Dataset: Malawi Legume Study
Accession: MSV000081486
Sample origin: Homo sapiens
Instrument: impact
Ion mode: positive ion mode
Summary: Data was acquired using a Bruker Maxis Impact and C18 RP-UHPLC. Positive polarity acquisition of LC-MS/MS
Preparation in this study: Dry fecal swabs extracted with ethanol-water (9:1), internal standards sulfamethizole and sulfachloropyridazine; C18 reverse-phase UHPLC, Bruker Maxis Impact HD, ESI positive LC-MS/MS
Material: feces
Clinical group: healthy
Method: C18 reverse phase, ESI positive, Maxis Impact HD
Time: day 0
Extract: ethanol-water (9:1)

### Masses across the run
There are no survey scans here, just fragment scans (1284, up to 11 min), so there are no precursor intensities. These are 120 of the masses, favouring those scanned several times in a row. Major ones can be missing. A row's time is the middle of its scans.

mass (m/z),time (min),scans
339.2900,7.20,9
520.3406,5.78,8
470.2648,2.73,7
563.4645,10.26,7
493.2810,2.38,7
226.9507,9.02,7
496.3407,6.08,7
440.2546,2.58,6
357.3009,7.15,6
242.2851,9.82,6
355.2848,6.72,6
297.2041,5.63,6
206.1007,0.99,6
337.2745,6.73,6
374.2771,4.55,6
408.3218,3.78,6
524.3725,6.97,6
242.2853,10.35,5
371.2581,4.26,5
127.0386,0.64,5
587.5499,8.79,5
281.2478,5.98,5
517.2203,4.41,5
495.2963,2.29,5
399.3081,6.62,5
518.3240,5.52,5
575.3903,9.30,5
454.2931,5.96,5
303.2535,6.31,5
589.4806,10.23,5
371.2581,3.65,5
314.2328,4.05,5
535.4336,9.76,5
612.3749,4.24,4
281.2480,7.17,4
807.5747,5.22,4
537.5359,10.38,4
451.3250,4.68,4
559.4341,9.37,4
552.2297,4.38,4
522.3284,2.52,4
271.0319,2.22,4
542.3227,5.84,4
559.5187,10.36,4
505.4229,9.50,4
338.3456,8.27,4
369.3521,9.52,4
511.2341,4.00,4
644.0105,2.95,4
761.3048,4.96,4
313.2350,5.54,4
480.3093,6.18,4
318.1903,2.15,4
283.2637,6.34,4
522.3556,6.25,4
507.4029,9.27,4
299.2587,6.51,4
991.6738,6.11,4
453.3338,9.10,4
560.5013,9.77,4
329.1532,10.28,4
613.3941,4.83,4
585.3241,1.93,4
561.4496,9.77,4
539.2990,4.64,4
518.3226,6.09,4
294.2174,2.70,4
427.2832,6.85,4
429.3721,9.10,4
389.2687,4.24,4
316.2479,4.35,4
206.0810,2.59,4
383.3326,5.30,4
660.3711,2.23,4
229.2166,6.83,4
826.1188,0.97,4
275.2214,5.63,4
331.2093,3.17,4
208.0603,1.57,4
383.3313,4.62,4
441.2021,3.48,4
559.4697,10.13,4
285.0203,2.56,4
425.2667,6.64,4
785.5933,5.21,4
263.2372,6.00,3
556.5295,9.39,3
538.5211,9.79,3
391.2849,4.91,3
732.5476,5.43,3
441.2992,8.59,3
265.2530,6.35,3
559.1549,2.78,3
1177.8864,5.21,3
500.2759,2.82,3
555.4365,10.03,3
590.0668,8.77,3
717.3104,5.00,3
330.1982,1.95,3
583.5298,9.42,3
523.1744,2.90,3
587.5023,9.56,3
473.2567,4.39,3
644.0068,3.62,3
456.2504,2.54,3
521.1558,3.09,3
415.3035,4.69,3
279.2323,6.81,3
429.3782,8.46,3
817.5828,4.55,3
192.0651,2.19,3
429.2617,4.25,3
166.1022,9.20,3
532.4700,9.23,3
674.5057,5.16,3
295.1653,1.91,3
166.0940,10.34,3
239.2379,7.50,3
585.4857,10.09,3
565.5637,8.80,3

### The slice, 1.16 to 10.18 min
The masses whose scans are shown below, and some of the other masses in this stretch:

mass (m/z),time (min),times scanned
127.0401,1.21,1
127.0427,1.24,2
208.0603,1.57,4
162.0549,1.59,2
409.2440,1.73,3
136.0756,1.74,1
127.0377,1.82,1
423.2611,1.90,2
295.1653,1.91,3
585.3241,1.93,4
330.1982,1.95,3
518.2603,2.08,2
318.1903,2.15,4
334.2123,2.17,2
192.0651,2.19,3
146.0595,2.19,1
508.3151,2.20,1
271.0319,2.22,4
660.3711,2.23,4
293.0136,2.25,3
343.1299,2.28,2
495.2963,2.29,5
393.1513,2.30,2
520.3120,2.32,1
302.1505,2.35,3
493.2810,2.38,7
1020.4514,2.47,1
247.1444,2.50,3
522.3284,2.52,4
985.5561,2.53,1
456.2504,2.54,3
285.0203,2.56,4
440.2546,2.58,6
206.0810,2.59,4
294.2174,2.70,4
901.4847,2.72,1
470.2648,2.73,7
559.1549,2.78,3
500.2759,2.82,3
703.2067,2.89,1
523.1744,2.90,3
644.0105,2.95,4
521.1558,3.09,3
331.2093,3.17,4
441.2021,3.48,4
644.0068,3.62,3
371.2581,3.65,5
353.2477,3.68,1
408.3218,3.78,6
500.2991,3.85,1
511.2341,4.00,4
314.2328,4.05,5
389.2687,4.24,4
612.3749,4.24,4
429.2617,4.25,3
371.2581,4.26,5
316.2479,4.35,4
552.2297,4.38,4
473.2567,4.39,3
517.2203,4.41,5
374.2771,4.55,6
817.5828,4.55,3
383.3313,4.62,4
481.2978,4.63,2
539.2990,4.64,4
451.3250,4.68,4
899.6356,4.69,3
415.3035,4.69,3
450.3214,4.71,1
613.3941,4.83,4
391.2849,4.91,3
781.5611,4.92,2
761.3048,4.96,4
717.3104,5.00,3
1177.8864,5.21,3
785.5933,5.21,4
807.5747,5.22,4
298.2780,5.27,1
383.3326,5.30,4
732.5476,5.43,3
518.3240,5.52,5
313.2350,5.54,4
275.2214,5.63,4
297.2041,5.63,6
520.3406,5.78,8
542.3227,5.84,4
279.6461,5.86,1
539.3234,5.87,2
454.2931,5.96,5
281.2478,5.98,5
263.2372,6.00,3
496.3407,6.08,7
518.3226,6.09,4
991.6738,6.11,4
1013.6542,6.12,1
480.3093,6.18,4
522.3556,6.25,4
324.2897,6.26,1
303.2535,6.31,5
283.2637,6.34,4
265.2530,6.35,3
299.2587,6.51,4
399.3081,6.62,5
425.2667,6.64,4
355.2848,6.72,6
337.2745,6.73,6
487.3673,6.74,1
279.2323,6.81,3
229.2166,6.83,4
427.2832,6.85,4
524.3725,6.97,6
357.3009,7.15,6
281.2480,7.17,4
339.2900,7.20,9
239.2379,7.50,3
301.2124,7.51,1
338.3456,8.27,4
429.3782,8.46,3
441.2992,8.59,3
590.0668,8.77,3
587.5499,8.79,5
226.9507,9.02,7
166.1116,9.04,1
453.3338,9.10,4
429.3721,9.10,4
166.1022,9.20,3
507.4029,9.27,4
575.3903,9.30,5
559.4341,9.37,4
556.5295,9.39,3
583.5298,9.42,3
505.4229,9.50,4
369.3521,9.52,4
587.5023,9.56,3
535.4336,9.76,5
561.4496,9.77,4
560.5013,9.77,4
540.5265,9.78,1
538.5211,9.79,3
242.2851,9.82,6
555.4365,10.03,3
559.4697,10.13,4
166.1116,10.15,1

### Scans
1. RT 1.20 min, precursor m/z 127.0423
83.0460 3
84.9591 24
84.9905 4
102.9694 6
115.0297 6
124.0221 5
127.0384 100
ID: Likely inorganic or metal-containing ion. This scan alone may not settle the call.

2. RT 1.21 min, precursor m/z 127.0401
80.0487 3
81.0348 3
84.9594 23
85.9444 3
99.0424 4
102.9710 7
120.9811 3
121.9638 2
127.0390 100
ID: Likely inorganic or metal-containing ion. This scan alone may not settle the call.

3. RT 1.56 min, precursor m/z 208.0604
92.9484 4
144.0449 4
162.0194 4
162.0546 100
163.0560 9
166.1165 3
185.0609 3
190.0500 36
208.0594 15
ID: C10H10NO4+; most likely C10H9NO4 as [M+H]+. No structure assigned. This scan alone may not settle the call.
Fragment ions:
162.0546: C9H8NO2+ (CH2O2 lost)
190.0500: C10H8NO3+ (H2O lost)
208.0594: C10H10NO4+ precursor

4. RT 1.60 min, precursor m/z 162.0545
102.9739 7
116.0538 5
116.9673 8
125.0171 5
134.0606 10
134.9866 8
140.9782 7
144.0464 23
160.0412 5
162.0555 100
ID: Ion formula probably C9H8NO2+. This scan alone may not settle the call.

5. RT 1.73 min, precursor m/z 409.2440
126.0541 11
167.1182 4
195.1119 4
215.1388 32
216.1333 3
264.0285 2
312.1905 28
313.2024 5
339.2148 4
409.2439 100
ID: C20H33N4O5+; most likely C20H32N4O5 as [M+H]+. No structure assigned. Class: Polypeptides.
Fragment ions:
126.0541: C6H8NO2+
167.1182: C9H15N2O+
195.1119: C10H15N2O2+
215.1388: C10H19N2O3+ (C10H14N2O2 lost)
216.1333: C9H18N3O3+ (C11H15NO2 lost)
312.1905: C15H26N3O4+ (C5H7NO lost)
313.2024: C18H25N4O+
409.2439: C20H33N4O5+ precursor
Candidates for C20H32N4O5 [M+H]+, with the chance of each:
CC(C)C(NC(=O)C1CCCN1C(=O)C1CCCN1C(=O)C1CCCN1)C(=O)O (in silico), p=0.23
not listed, p=0.77

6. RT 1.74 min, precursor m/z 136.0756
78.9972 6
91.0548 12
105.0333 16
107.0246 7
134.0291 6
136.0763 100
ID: Ion formula C8H10NO+; adduct and structure open.
Fragment ions:
91.0548: C7H7+ (CH3NO lost)
105.0333: C7H5O+ (CH5N lost)
136.0763: C8H10NO+ precursor

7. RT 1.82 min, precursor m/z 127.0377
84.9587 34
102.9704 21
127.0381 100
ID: Likely inorganic or metal-containing ion. This scan alone may not settle the call.

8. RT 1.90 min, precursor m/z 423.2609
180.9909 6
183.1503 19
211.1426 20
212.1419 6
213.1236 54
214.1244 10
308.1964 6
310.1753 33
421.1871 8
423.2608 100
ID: C21H35N4O5+; most likely C21H34N4O5 as [M+H]+. No structure assigned. Class: Polypeptides. This scan alone may not settle the call.
Fragment ions:
213.1236: C10H17N2O3+
308.1964: C16H26N3O3+ (C5H9NO2 lost)
310.1753: C15H24N3O4+ (C6H11NO lost)
423.2608: C21H35N4O5+ precursor
Candidates for C21H34N4O5 [M+H]+, with the chance of each:
CC(C)CC(N)C(=O)N1CCCC1C(=O)N1CCCC1C(=O)N1CCCC1C(=O)O (in silico), p=0.11
CCC(C)C(N)C(=O)N1CCCC1C(=O)N1CCCC1C(=O)N1CCCC1C(=O)O (in silico), p=0.08
not listed, p=0.81

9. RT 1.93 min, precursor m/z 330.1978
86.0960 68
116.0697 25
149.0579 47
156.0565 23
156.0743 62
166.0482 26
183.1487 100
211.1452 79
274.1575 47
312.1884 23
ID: By mass alone: 86.0960 C5H12N+.

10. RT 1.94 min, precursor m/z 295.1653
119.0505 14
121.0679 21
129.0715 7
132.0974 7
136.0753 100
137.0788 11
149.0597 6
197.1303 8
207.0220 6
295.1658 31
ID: Tentatively H-Tyr-Ile-OH, CCC(C)C(NC(=O)C(N)Cc1ccc(O)cc1)C(=O)O or a related isomer (C15H22N2O4, [M+H]+). Class: Carboxylic acids and derivatives.
Fragment ions:
136.0753: C8H10NO+ (C7H13NO3 lost)
149.0597: C9H9O2+ (C6H14N2O2 lost)
295.1658: C15H23N2O4+ precursor
Candidates for C15H22N2O4 [M+H]+, with the chance of each:
H-Tyr-Ile-OH, CCC(C)C(NC(=O)C(N)Cc1ccc(O)cc1)C(=O)O, p=0.15
H-Tyr-Leu-OH, CC(C)CC(NC(=O)C(N)Cc1ccc(O)cc1)C(=O)O, p=0.06
CCCCC(NC(=O)C(N)Cc1ccc(O)cc1)C(=O)O, p=0.03
not listed, p=0.76

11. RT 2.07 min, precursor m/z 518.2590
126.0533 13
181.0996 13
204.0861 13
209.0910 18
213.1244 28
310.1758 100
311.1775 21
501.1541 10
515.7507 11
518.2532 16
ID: C25H36N5O7+; most likely C25H35N5O7 as [M+H]+. No structure assigned. This scan alone may not settle the call.
Fragment ions:
126.0533: C4H6N4O+•
204.0861: C8H14NO5+
209.0910: C10H13N2O3+
310.1758: C15H24N3O4+
Candidates for C25H35N5O7 [M+H]+, with the chance of each:
O=C1CCC(C(=O)N2CCCC2C(=O)N2CCCC2C(=O)N2CCCC2C(=O)N2CCCC2C(=O)O)N1 (in silico), p=0.15
not listed, p=0.85

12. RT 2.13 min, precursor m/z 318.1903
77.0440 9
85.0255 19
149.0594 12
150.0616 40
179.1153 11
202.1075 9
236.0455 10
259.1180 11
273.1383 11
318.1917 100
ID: Ion formula C15H28NO6+; adduct and structure open. This scan alone may not settle the call.

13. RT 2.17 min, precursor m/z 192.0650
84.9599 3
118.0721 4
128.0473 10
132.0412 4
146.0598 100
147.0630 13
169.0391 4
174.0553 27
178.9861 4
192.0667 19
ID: Tentatively (2-oxo-2,3-dihydro-1H-indol-3-yl)acetic acid, O=C(O)CC1C(O)=Nc2ccccc21 (C10H9NO3, [M+H]+). This scan alone may not settle the call.
Fragment ions:
146.0598: C9H8NO+ (CH2O2 lost)
174.0553: C10H8NO2+ (H2O lost)
192.0667: C10H10NO3+ precursor
Candidates for C10H9NO3 [M+H]+, with the chance of each:
(2-oxo-2,3-dihydro-1H-indol-3-yl)acetic acid, O=C(O)CC1C(O)=Nc2ccccc21, p=0.57
5-hydroxyindole-3-acetic acid, O=C(O)Cc1c[nH]c2ccc(O)cc12, p=0.04
not listed, p=0.39

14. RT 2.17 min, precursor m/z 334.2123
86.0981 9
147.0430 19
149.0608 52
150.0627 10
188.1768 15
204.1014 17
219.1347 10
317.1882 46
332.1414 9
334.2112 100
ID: Ion formula C18H28N3O3+; adduct and structure open. This scan alone may not settle the call.

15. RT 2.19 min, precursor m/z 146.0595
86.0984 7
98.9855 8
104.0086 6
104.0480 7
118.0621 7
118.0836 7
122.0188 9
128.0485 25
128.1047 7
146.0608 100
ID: Ion formula C9H8NO+; adduct and structure open. This scan alone may not settle the call.

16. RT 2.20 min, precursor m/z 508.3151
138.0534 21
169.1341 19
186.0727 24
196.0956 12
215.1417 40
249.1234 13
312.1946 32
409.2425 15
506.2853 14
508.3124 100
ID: By mass alone: 169.1341 C9H17N2O+.

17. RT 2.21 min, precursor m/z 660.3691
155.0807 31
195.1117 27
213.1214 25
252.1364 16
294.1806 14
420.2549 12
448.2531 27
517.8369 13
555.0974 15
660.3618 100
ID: No annotation.

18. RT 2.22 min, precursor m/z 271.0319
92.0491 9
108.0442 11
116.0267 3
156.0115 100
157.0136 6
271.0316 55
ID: Neutral formula C9H10N4O2S2 ([M+H]+); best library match sulfamethizole, SMILES Cc1nnc(NS(=O)(=O)c2ccc(N)cc2)s1. Belongs to Benzene and substituted derivatives.
Fragment ions:
92.0491: C6H6N+ (*c1ccc(N)cc1)
108.0442: C6H6NO+ (C3H5N3OS2 lost)
116.0267: C3H6N3S+ (C6H5NO2S lost)
156.0115: C6H6NO2S+ (*S(=O)(=O)c1ccc(N)cc1)
271.0316: C9H11N4O2S2+ precursor

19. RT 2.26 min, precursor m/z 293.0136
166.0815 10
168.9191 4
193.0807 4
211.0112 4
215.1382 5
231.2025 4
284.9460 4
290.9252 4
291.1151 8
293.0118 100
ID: Elutes with scan 18, and together they fit one molecule, C9H10N4O2S2, as [M+H]+ there and [M+Na]+ here. That would make the ion C9H10N4NaO2S2+.

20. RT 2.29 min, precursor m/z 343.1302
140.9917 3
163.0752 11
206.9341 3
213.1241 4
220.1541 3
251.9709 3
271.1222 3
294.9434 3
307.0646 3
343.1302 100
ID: Ion formula probably C18H19N2O5+. This scan alone may not settle the call.

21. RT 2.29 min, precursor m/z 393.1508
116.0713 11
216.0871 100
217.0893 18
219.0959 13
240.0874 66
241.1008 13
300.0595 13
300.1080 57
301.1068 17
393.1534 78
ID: Ion formula probably C16H21N6O6+. This scan alone may not settle the call.
Fragment ions:
116.0713: C5H10NO2+
300.1080: C14H14N5O3+ (C2H7NO3 lost)
393.1534: C16H21N6O6+ precursor
Candidates for C16H20N6O6 [M+H]+, with the chance of each:
COC(=O)NC(C(=O)OC)C(O)Cc1c(C)nc2n(C)c3nc[nH]c3c(=O)n12, p=0.25
not listed, p=0.75

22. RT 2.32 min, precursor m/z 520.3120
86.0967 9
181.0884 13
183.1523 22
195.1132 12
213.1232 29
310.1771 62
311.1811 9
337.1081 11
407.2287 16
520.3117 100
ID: C26H42N5O6+; most likely C26H41N5O6 as [M+H]+. No structure assigned. Class: Polypeptides. This scan alone may not settle the call.
Fragment ions:
86.0967: C5H12N+
181.0884: C13H11N+•
195.1132: C10H15N2O2+
213.1232: C10H17N2O3+
407.2287: C20H31N4O5+ (C6H11NO lost)
520.3117: C26H42N5O6+ precursor
Candidates for C26H41N5O6 [M+H]+, with the chance of each:
CCC(C)C(N)C(=O)N1CCCC1C(=O)N1CCCC1C(=O)N1CCCC1C(=O)N1CCCC1C(=O)O (in silico), p=0.10
CC(C)CC(N)C(=O)N1CCCC1C(=O)N1CCCC1C(=O)N1CCCC1C(=O)N1CCCC1C(=O)O (in silico), p=0.07
not listed, p=0.83

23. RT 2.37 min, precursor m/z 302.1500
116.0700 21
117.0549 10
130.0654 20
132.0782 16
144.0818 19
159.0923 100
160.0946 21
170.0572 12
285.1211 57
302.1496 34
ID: Tentatively trp-pro, NC(Cc1c[nH]c2ccccc12)C(=O)N1CCCC1C(=O)O or a related isomer (C16H19N3O3, [M+H]+). This scan alone may not settle the call.
Fragment ions:
116.0700: C5H10NO2+ (C11H10N2O lost)
117.0549: C5H9O3+ (C11H11N3 lost)
130.0654: C9H8N+ (C7H12N2O3 lost)
159.0923: C10H11N2+ (C6H9NO3 lost)
302.1496: C16H20N3O3+ precursor
Candidates for C16H19N3O3 [M+H]+, with the chance of each:
trp-pro, NC(Cc1c[nH]c2ccccc12)C(=O)N1CCCC1C(=O)O, p=0.40
NC(Cc1cc2ccccc2[nH]1)C(=O)N1CCCC1C(=O)O, p=0.03
not listed, p=0.57

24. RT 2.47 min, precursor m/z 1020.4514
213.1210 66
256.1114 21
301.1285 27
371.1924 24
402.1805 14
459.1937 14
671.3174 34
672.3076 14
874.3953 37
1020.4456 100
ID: Losses from the precursor: C6H10O4 to 874.3953.

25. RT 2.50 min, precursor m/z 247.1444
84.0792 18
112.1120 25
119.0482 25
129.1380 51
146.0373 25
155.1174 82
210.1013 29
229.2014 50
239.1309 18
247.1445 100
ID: Ion formula probably C14H19N2O2+. This scan alone may not settle the call.

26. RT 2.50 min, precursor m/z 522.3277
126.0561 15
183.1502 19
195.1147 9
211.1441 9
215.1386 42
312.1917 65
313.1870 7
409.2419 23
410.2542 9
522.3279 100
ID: C26H44N5O6+; most likely C26H43N5O6 as [M+H]+. No structure assigned. Class: Polypeptides.
Fragment ions:
211.1441: C11H19N2O2+
215.1386: C10H19N2O3+
312.1917: C15H26N3O4+
313.1870: C14H25N4O4+
522.3279: C26H44N5O6+ precursor
Candidates for C26H43N5O6 [M+H]+, with the chance of each:
CCC(C)C(N)C(=O)N1CCCC1C(=O)N1CCCC1C(=O)N1CCCC1C(=O)NC(C(=O)O)C(C)C (in silico), p=0.08
CC(C)CC(N)C(=O)N1CCCC1C(=O)N1CCCC1C(=O)N1CCCC1C(=O)NC(C(=O)O)C(C)C (in silico), p=0.08
not listed, p=0.84

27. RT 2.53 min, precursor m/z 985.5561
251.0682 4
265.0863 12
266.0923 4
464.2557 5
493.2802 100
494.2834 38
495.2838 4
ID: Ion formula probably C56H73N8O8+.
Fragment ions:
265.0863: C17H13O3+

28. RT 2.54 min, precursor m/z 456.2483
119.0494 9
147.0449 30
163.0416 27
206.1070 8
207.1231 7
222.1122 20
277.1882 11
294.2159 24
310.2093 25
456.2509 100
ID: Ion formula probably C25H34N3O5+.
Fragment ions:
119.0494: C8H7O+
147.0449: C9H7O2+
207.1231: C9H19O5+
222.1122: C12H16NO3+
456.2509: C25H34N3O5+ precursor

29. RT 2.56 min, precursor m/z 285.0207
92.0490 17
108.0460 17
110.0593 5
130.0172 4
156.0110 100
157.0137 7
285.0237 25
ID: Likely Sulfachloropyridazine, Nc1ccc(S(=O)(=O)Nc2ccc(Cl)nn2)cc1 (C10H9ClN4O2S, [M+H]+). Class: Benzene and substituted derivatives.
Fragment ions:
92.0490: C6H6N+ (*c1ccc(N)cc1)
110.0593: C6H8NO+ (C4H2ClN3OS lost)
130.0172: C4H5ClN3+ (*Nc1ccc(Cl)nn1)
156.0110: C6H6NO2S+ (*S(=O)(=O)c1ccc(N)cc1)
285.0237: C10H10ClN4O2S+ precursor
Candidates for C10H9ClN4O2S [M+H]+, with the chance of each:
Sulfachloropyridazine, Nc1ccc(S(=O)(=O)Nc2ccc(Cl)nn2)cc1, p=0.87
Sulfaclozine, Nc1ccc(S(=O)(=O)Nc2cncc(Cl)n2)cc1, p=0.04
not listed, p=0.09

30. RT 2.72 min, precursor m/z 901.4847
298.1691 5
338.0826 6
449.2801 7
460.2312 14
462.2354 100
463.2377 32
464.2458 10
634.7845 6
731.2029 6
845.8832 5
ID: C50H66N6NaO8+; most likely C25H33N3O4 as [2M+Na]+. No structure assigned. Class: Cinnamic acids and derivatives. This ion alone may not settle the call.

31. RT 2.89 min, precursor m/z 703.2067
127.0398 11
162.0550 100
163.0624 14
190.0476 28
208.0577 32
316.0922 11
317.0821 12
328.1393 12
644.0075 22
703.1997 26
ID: Formula candidates: C24H40N4O18P+, score 0.18.

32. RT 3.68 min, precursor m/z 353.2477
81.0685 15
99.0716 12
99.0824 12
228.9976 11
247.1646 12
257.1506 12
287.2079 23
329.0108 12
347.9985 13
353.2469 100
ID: Ion formula probably C24H33O2+. This scan alone may not settle the call. Much of the strong signal is not assigned to this ion.

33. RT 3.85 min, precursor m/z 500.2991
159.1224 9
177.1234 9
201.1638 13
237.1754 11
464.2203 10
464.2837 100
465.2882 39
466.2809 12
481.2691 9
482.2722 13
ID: Not annotated.

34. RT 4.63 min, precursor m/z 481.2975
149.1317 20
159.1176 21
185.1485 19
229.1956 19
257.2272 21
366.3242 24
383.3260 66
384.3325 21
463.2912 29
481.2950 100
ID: By mass alone: 149.1317 C11H17+.

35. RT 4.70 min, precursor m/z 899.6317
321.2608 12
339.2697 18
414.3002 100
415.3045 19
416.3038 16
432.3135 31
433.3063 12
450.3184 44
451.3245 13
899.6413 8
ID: Ion formula C52H87N2O10+; adduct and structure open. Class: Steroids and steroid derivatives.
Fragment ions:
414.3002: C26H40NO3+
432.3135: C29H40N2O+•
433.3063: C25H41N2O4+
899.6413: C52H87N2O10+ precursor

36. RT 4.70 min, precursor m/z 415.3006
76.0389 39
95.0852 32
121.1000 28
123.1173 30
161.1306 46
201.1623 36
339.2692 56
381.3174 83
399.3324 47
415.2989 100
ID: By mass alone: 123.1173 C9H15+, 95.0852 C7H11+, 76.0389 C2H6NO2+.

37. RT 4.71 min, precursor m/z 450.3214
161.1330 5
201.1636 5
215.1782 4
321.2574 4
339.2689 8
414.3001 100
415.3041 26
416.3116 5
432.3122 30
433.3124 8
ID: Neutral formula C26H43NO5 ([M+H]+); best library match Glycoursodeoxycholic acid, SMILES CC(CCC(=O)NCC(=O)O)C1CCC2C3C(O)CC4CC(O)CCC4(C)C3CCC12C. Could also be Glycohyodeoxycholic acid (CC(CCC(=O)NCC(=O)O)C1CCC2C3CC(O)C4CC(O)CCC4(C)C3CCC12C). (Lipids and lipid-like molecules > Steroids and steroid derivatives).
Fragment ions:
161.1330: C12H17+
201.1636: C15H21+
215.1782: C16H23+
321.2574: C24H33+
339.2689: C24H35O+
414.3001: C26H40NO3+ (2 H2O lost)
432.3122: C26H42NO4+ (H2O lost)

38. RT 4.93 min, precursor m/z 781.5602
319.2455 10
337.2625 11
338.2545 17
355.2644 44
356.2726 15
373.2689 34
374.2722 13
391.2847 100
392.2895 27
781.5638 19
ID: Ion formula C48H77O8+; adduct and structure open.
Fragment ions:
355.2644: C24H35O2+
391.2847: C24H39O4+
781.5638: C48H77O8+ precursor

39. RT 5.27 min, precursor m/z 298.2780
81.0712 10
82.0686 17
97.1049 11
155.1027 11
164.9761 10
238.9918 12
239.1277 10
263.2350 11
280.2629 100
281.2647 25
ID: Unknown.

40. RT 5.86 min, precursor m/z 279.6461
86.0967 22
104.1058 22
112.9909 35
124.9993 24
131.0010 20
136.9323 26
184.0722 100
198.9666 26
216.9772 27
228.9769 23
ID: Unassigned.

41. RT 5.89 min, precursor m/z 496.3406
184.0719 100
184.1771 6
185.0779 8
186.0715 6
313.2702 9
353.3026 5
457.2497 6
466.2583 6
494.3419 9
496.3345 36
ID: lysophosphatidylcholine; LPC 16:0; C24H50NO7P; [M+H]+.
Fragment ions:
496.3345: C24H51NO7P+ precursor

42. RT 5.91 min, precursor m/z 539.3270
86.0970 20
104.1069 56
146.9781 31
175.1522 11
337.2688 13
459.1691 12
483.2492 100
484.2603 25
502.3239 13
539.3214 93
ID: By mass alone: 104.1069 C5H14NO+, 86.0970 C5H12N+.

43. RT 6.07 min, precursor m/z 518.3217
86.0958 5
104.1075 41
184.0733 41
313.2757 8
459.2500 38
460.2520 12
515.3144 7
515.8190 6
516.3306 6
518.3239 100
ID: Elutes with scan 41, and together they fit one molecule, C24H50NO7P, as [M+H]+ there and [M+Na]+ here. That would make the ion C24H50NNaO7P+.
Fragment ions:
86.0958: C5H12N+
104.1075: C5H14NO+
313.2757: C22H35N+•
518.3239: C24H50NNaO7P+ precursor

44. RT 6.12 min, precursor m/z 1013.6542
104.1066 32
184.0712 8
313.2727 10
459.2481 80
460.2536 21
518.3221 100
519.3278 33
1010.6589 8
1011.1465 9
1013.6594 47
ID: This mass peaks at the same time as that of scan 41, and the two masses fit one molecule, C24H50NO7P, as [M+H]+ there and [2M+Na]+ here. That would make the ion C48H100N2NaO14P2+.
Fragment ions:
104.1066: C5H14NO+
1013.6594: C48H100N2NaO14P2+ precursor

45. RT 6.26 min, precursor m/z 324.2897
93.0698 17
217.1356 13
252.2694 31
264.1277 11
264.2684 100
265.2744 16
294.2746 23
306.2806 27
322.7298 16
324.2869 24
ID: Ion formula C20H38NO2+; adduct and structure open.
Fragment ions:
93.0698: C7H9+
252.2694: C17H34N+ (C3H4O2 lost)
264.2684: C18H34N+ (C2H4O2 lost)
324.2869: C20H38NO2+ precursor

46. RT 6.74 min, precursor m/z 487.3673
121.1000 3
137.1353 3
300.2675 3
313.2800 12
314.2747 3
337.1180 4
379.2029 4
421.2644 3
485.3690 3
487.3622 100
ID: No confident match or formula.

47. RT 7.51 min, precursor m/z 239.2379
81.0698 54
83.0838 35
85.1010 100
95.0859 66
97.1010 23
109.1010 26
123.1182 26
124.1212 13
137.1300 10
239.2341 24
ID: Tentatively Palmitic acid, CCCCCCCCCCCCCCCC(=O)O or a related isomer (C16H32O2, [M+H-H2O]+). This scan alone may not settle the call.
Fragment ions:
81.0698: C6H9+ (C10H22O lost)
85.1010: C6H13+ (C10H18O lost)
95.0859: C7H11+ (C9H20O lost)
97.1010: C7H13+ (C9H18O lost)
109.1010: C8H13+ (C8H18O lost)
239.2341: C16H31O+ precursor
Candidates for C16H32O2 [M+H-H2O]+, with the chance of each:
Palmitic acid, CCCCCCCCCCCCCCCC(=O)O, p=0.47
not listed, p=0.53

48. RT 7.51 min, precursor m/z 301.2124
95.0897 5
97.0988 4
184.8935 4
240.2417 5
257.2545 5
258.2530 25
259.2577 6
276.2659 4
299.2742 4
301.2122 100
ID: Appears at about the same time as scan 47, and together they fit one molecule, C16H32O2, as [M+H-H2O]+ there and [M+2Na-H]+ here. From this scan alone: Not annotated.

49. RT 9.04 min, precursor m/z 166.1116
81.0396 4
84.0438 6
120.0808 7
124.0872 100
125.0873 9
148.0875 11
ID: By mass alone: 120.0808 C8H10N+.

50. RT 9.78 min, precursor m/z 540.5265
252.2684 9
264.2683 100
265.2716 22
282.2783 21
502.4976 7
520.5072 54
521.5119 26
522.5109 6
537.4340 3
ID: A weak lead: Cer 34:1;O2, C34H67NO3, [M+H]+. What was isolated is the M+2 isotope of that ion.

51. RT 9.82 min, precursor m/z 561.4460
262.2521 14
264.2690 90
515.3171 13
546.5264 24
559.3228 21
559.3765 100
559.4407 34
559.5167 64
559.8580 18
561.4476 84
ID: No annotation.

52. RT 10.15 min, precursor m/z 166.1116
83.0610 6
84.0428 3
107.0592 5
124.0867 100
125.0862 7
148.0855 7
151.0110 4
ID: Unknown.

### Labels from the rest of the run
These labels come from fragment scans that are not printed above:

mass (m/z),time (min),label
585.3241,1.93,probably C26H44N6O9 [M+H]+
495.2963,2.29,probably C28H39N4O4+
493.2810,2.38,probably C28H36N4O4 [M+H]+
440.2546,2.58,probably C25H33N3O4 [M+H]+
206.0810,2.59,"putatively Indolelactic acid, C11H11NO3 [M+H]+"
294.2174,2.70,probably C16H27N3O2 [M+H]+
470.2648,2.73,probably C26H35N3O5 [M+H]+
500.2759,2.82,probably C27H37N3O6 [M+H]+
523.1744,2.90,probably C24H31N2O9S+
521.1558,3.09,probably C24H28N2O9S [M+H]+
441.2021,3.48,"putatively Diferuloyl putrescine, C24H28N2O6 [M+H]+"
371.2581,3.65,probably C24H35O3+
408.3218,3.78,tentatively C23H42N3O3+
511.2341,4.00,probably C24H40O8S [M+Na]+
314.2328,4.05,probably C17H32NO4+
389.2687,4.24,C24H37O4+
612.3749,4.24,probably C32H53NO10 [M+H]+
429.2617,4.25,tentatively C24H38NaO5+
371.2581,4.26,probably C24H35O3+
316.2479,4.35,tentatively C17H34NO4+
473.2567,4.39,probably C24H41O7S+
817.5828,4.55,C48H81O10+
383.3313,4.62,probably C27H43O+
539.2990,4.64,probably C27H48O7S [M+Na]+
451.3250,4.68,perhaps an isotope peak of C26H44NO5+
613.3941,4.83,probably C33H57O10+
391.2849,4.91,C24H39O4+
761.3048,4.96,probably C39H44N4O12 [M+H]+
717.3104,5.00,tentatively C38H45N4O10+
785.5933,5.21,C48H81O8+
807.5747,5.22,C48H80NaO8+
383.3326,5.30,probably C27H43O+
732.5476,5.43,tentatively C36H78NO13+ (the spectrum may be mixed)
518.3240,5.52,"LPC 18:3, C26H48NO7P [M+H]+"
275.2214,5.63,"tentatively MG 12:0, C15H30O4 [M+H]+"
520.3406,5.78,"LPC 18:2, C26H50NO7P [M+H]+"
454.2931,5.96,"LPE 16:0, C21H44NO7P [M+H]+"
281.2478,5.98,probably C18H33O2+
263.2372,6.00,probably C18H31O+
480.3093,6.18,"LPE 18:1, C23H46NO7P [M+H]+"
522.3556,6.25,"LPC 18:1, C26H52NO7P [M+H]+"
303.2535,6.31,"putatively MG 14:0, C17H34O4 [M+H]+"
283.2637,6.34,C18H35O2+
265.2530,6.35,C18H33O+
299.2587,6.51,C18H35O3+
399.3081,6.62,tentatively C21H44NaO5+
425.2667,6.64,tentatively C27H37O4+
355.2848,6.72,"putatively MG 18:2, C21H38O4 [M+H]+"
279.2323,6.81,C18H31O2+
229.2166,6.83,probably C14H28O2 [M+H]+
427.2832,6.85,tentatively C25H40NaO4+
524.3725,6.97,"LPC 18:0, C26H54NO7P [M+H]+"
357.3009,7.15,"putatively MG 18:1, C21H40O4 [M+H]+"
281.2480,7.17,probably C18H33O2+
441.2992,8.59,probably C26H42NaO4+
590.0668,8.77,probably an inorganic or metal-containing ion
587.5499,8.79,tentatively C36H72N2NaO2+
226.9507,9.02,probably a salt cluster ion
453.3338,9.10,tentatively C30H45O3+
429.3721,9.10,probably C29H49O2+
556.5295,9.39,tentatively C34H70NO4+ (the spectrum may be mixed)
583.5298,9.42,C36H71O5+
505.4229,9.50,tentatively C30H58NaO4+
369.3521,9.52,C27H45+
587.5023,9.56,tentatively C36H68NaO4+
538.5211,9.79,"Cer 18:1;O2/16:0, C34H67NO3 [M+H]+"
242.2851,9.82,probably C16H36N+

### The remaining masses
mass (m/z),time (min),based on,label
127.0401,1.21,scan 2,probably an inorganic or metal-containing ion
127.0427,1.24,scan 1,probably an inorganic or metal-containing ion
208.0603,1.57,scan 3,probably C10H9NO4 [M+H]+
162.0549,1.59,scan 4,tentatively C9H8NO2+
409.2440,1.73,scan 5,probably C20H32N4O5 [M+H]+
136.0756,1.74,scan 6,C8H10NO+
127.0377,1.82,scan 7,probably an inorganic or metal-containing ion
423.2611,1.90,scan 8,probably C21H34N4O5 [M+H]+
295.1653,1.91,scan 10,"tentatively H-Tyr-Ile-OH or an isomer, C15H22N2O4 [M+H]+"
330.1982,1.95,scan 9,unknown
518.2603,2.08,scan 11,probably C25H35N5O7 [M+H]+
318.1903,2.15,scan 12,probably C15H28NO6+
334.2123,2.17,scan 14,probably C18H28N3O3+
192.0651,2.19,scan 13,"tentatively (2-oxo-2,3-dihydro-1H-indol-3-yl)acetic acid, C10H9NO3 [M+H]+"
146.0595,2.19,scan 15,probably C9H8NO+
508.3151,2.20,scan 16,unknown
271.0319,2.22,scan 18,"putatively sulfamethizole, C9H10N4O2S2 [M+H]+, often an added standard"
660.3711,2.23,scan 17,unknown
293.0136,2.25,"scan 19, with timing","probably [M+Na]+ of the molecule that gives 271.0319 (putatively sulfamethizole), often an added standard"
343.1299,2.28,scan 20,tentatively C18H19N2O5+
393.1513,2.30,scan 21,tentatively C16H21N6O6+
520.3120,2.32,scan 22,probably C26H41N5O6 [M+H]+
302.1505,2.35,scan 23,"tentatively trp-pro or an isomer, C16H19N3O3 [M+H]+"
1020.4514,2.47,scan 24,unknown
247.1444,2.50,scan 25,tentatively C14H19N2O2+
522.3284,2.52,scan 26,probably C26H43N5O6 [M+H]+
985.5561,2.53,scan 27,tentatively C56H73N8O8+
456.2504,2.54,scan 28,tentatively C25H34N3O5+
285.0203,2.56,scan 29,"likely Sulfachloropyridazine, C10H9ClN4O2S [M+H]+, often an added standard"
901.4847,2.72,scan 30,probably C25H33N3O4 [2M+Na]+
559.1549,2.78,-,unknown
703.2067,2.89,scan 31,unknown
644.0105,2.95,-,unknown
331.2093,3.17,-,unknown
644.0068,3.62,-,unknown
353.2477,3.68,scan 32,tentatively C24H33O2+ (the spectrum may be mixed)
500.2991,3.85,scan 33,unknown
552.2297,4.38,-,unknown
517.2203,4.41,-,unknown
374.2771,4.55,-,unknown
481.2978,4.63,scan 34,unknown
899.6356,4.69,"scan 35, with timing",probably [2M+H]+ of the molecule that gives 450.3214 (putatively Glycoursodeoxycholic acid or an isomer)
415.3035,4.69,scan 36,unknown
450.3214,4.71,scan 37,"putatively Glycoursodeoxycholic acid or an isomer, C26H43NO5 [M+H]+"
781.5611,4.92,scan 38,C48H77O8+
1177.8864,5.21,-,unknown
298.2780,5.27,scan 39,unknown
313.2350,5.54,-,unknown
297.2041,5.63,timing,probably [M+Na]+ of the molecule that gives 275.2214 (tentatively MG 12:0)
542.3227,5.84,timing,probably [M+Na]+ of the molecule that gives 520.3406 (LPC 18:2)
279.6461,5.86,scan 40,unknown
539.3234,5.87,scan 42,unknown
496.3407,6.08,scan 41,"LPC 16:0, C24H50NO7P [M+H]+"
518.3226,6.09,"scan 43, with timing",probably [M+Na]+ of the molecule that gives 496.3407 (LPC 16:0)
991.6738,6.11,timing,probably [2M+H]+ of the molecule that gives 496.3407 (LPC 16:0)
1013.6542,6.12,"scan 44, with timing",probably [2M+Na]+ of the molecule that gives 496.3407 (LPC 16:0)
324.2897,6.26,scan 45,C20H38NO2+
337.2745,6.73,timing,probably [M+H-H2O]+ of the molecule that gives 355.2848 (putatively MG 18:2)
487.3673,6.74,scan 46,unknown
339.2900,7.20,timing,probably [M+H-H2O]+ of the molecule that gives 357.3009 (putatively MG 18:1)
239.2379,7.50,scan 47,"tentatively Palmitic acid or an isomer, C16H32O2 [M+H-H2O]+"
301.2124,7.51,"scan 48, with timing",probably [M+2Na-H]+ of the molecule that gives 239.2379 (tentatively Palmitic acid or an isomer)
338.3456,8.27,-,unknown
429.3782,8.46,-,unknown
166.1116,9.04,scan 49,unknown
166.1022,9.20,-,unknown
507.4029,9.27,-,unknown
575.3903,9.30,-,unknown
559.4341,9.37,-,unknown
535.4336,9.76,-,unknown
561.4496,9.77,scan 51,unknown
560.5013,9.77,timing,probably [M+Na]+ of the molecule that gives 538.5211 (Cer 18:1;O2/16:0)
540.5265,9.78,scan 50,perhaps an isotope peak of C34H68NO3+
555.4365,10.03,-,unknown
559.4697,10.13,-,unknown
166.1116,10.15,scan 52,unknown

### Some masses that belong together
- At 2.22 min, 2 masses probably come from one molecule, putatively sulfamethizole (C9H10N4O2S2), often an added standard: 271.0319 [M+H]+ and 293.0136 [M+Na]+.
- At 4.71 min, 2 masses probably come from one molecule, putatively Glycoursodeoxycholic acid or an isomer (C26H43NO5): 450.3214 [M+H]+ and 899.6356 [2M+H]+.
- At 5.63 min, 2 masses probably come from one molecule, tentatively MG 12:0 (C15H30O4): 275.2214 [M+H]+ and 297.2041 [M+Na]+.
- At 5.78 min, 2 masses probably come from one molecule, LPC 18:2 (C26H50NO7P): 520.3406 [M+H]+ and 542.3227 [M+Na]+.
- At 6.08 min, 4 masses probably come from one molecule, LPC 16:0 (C24H50NO7P): 496.3407 [M+H]+, 518.3226 [M+Na]+, 991.6738 [2M+H]+ and 1013.6542 [2M+Na]+.
- At 6.72 min, 2 masses probably come from one molecule, putatively MG 18:2 (C21H38O4): 355.2848 [M+H]+ and 337.2745 [M+H-H2O]+.
- At 7.15 min, 2 masses probably come from one molecule, putatively MG 18:1 (C21H40O4): 357.3009 [M+H]+ and 339.2900 [M+H-H2O]+.
- At 7.50 min, 2 masses probably come from one molecule, tentatively Palmitic acid or an isomer (C16H32O2): 239.2379 [M+H-H2O]+ and 301.2124 [M+2Na-H]+.
- At 9.79 min, 2 masses probably come from one molecule, Cer 18:1;O2/16:0 (C34H67NO3): 538.5211 [M+H]+ and 560.5013 [M+Na]+.